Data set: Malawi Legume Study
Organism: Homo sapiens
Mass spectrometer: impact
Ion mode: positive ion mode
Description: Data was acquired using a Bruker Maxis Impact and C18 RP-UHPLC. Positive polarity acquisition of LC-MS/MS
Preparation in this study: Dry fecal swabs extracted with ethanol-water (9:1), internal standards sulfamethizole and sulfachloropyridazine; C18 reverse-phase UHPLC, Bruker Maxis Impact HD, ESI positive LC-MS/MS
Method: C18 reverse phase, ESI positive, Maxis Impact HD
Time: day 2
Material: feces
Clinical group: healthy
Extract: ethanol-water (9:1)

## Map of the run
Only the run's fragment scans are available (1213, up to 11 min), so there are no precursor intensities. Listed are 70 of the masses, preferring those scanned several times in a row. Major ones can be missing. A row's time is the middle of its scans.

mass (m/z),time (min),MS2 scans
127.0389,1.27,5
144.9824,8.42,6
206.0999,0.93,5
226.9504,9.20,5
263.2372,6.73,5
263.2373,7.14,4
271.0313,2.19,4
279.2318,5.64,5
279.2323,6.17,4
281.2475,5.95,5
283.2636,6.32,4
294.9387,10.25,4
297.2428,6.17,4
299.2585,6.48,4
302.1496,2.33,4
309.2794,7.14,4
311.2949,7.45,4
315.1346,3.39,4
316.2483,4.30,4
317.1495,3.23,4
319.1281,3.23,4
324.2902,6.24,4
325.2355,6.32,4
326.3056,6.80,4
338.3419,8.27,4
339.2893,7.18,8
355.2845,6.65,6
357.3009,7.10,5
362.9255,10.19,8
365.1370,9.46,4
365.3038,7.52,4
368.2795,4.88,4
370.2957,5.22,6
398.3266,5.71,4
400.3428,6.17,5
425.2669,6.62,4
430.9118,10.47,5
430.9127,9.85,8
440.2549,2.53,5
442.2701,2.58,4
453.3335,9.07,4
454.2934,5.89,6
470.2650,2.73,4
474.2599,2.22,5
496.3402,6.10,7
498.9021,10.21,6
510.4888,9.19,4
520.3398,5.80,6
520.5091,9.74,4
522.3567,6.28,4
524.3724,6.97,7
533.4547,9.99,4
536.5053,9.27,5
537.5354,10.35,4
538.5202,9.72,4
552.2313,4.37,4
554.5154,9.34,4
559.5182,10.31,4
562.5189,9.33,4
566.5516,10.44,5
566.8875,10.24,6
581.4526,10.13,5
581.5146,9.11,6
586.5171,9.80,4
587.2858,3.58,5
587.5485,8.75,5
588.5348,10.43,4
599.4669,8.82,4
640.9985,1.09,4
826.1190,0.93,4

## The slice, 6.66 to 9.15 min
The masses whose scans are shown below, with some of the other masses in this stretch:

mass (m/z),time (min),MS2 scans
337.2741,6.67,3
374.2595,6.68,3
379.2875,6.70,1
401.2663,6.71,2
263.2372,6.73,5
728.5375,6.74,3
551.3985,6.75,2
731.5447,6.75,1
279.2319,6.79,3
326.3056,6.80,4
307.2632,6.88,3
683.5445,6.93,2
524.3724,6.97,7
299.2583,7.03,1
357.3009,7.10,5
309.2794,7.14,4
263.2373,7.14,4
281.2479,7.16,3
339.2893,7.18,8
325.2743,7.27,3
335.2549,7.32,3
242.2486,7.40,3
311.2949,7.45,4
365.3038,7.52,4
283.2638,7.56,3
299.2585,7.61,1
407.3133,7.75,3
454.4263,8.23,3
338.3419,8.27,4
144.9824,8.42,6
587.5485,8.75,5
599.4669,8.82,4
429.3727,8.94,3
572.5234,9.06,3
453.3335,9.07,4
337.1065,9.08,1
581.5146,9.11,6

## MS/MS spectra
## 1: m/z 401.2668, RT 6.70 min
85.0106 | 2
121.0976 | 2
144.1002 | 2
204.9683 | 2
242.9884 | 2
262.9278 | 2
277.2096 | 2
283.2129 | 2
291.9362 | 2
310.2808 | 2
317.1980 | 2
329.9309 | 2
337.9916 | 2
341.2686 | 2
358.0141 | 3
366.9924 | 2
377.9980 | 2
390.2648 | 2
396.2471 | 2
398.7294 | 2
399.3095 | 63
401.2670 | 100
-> The ion is C23H38NaO4+. Another ion of the same compound would help confirm this.

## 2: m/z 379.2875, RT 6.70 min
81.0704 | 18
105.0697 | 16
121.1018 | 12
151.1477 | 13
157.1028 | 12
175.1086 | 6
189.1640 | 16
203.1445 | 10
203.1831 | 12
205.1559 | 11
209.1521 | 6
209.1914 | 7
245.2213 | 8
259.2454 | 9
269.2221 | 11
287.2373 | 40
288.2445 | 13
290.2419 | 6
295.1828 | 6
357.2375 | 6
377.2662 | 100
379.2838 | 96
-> By mass alone: 151.1477 C11H19+, 121.1018 C9H13+, 105.0697 C8H9+, 81.0704 C6H9+. No confident formula. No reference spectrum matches.

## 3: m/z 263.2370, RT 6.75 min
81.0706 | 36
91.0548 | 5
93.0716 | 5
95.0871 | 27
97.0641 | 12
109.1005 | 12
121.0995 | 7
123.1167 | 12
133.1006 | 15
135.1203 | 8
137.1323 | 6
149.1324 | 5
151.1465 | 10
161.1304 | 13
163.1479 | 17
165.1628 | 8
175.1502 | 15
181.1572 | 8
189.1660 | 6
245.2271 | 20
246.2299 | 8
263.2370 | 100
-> The ion is C18H31O+. May be an in-source fragment.
Annotated peaks:
263.2370: C18H31O+ precursor
245.2271: C18H29+ loss of H2O
163.1479: C12H19+
149.1324: C11H17+
137.1323: C10H17+
133.1006: C10H13+
123.1167: C9H15+
109.1005: C8H13+
97.0641: C6H9O+
91.0548: C7H7+
81.0706: C6H9+

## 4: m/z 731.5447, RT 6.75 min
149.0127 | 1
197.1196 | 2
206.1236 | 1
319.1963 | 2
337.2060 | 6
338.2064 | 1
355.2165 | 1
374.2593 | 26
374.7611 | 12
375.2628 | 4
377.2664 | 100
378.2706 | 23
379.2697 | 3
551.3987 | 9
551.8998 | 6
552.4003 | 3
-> The ion is C42H76NaO8+. A better scan would help confirm this.
Annotated peaks:
377.2664: C21H38NaO4+

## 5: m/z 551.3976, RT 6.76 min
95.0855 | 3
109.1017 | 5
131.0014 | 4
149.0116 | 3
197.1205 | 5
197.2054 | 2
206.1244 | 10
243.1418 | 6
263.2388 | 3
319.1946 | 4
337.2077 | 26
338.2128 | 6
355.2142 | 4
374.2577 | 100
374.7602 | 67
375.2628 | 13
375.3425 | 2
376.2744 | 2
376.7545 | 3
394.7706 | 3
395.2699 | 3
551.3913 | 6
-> Tentative composition C31H56N2O4P+. Another ion of the same compound would help confirm this.

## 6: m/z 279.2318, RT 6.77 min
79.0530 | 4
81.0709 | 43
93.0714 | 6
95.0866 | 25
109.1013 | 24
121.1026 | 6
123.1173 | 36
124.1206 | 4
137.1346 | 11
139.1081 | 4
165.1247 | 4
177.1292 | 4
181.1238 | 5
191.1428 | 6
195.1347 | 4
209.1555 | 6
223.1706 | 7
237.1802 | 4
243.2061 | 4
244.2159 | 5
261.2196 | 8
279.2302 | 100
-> Precursor loses C4H8 to 223.1706. By mass alone: 123.1173 C9H15+, 109.1013 C8H13+. No confident formula. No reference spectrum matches.

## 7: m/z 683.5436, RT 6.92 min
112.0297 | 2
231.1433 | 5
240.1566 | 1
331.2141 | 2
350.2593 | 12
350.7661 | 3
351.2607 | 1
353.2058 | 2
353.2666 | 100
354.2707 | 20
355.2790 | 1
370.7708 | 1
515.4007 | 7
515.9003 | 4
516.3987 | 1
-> The ion is C38H76NaO8+.
Annotated peaks:
353.2666: C19H38NaO4+

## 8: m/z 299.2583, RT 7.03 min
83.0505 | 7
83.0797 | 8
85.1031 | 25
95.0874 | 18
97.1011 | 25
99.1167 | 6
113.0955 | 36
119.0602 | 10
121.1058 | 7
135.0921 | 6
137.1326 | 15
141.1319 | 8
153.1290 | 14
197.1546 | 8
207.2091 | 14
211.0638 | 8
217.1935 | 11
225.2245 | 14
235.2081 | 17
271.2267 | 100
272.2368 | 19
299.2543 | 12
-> The ion is C18H35O3+.
Annotated peaks:
271.2267: C16H31O3+ loss of C2H4
197.1546: C12H21O2+
137.1326: C10H17+
113.0955: C7H13O+
99.1167: C7H15+
97.1011: C7H13+

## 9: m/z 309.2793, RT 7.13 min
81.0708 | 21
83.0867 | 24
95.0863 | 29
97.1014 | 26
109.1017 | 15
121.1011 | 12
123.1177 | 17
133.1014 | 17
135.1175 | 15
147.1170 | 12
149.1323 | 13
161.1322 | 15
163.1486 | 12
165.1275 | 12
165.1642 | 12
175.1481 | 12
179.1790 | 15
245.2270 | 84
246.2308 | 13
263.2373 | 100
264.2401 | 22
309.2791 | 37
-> The ion is C20H37O2+.
Annotated peaks:
309.2791: C20H37O2+ precursor
263.2373: C18H31O+ loss of C2H6O
245.2270: C18H29+
179.1790: C13H23+
165.1642: C12H21+
165.1275: C11H17O+
163.1486: C12H19+
161.1322: C12H17+
149.1323: C11H17+
147.1170: C11H15+
135.1175: C10H15+
133.1014: C10H13+
123.1177: C9H15+
121.1011: C9H13+
109.1017: C8H13+
97.1014: C7H13+
95.0863: C7H11+
81.0708: C6H9+

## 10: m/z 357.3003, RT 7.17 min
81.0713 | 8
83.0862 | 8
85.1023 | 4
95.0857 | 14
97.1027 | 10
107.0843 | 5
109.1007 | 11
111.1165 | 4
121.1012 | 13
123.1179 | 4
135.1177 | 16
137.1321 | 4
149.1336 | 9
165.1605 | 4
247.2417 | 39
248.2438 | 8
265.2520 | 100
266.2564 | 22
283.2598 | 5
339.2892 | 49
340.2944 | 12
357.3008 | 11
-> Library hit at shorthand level: MG 18:1 | C21H40O4 | [M+H]+. (monoacylglycerol).
Annotated peaks:
357.3008: C21H41O4+ precursor
339.2892: C21H39O3+ loss of H2O
265.2520: C18H33O+ loss of C3H8O3
247.2417: C18H31+
149.1336: C11H17+
137.1321: C10H17+
135.1177: C10H15+
123.1179: C9H15+
121.1012: C9H13+
111.1165: C8H15+
109.1007: C8H13+
95.0857: C7H11+
85.1023: C6H13+
83.0862: C6H11+

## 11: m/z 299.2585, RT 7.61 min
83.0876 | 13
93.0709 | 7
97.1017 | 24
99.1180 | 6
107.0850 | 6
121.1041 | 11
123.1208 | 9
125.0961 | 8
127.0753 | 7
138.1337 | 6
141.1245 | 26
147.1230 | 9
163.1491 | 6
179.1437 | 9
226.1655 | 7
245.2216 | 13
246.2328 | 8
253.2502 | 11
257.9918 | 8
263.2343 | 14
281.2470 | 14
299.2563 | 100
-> By mass alone: 97.1017 C7H13+. No confident formula. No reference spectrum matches.

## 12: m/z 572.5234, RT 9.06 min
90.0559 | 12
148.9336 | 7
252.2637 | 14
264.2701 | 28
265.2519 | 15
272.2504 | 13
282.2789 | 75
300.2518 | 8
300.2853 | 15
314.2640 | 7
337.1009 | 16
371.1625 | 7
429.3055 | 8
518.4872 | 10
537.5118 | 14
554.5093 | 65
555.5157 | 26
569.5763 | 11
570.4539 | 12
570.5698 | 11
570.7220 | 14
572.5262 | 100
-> A weak lead: Cer 34:0;O4, C34H69NO5, [M+H]+.

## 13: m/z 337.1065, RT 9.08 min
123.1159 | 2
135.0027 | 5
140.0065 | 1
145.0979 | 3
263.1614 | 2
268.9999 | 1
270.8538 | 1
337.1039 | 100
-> Tentative composition C18H18NaO5+. A better scan would help confirm this.

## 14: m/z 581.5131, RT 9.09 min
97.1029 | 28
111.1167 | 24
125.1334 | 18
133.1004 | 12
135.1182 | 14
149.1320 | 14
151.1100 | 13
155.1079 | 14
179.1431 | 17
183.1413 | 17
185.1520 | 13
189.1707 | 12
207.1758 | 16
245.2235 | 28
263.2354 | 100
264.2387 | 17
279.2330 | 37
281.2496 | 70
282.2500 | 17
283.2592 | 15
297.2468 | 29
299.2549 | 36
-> The ion is C36H69O5+. A better scan would help confirm this.

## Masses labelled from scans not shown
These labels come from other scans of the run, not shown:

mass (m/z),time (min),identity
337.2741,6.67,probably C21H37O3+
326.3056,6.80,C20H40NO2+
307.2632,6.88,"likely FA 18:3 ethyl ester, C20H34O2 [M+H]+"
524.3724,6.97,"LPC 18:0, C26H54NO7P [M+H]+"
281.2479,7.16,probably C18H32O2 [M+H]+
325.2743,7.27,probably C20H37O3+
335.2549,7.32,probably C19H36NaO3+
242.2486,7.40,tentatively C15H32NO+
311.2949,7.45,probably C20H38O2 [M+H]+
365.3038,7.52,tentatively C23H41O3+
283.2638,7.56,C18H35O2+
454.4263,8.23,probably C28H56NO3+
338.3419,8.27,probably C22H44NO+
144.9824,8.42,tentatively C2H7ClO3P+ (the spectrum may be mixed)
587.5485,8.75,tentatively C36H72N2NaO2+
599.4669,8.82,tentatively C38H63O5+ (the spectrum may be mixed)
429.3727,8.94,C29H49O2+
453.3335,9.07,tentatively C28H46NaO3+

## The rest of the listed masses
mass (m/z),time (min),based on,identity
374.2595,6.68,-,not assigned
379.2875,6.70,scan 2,not assigned
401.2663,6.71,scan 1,probably C23H38NaO4+
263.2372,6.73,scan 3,C18H31O+
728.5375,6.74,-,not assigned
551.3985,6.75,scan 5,tentatively C31H56N2O4P+
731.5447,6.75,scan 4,probably C42H76NaO8+
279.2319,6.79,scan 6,not assigned
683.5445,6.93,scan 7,C38H76NaO8+
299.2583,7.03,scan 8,C18H35O3+
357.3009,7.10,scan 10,"putatively MG 18:1, C21H40O4 [M+H]+"
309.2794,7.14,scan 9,C20H37O2+
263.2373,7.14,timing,probably [M+H-H2O]+ of the molecule that gives 281.2479 (C18H32O2)
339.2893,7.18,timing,probably [M+H-H2O]+ of the molecule that gives 357.3009 (putatively MG 18:1)
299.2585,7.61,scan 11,not assigned
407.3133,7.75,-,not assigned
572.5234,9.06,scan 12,"tentatively Cer 34:0;O4, C34H69NO5 [M+H]+"
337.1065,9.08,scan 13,tentatively C18H18NaO5+
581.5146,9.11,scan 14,probably C36H69O5+

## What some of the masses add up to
- At 7.10 min, 2 masses probably come from one molecule, putatively MG 18:1 (C21H40O4): 357.3009 [M+H]+ and 339.2893 [M+H-H2O]+.
- At 7.16 min, 2 masses probably come from one molecule, C18H32O2: 281.2479 [M+H]+ and 263.2373 [M+H-H2O]+.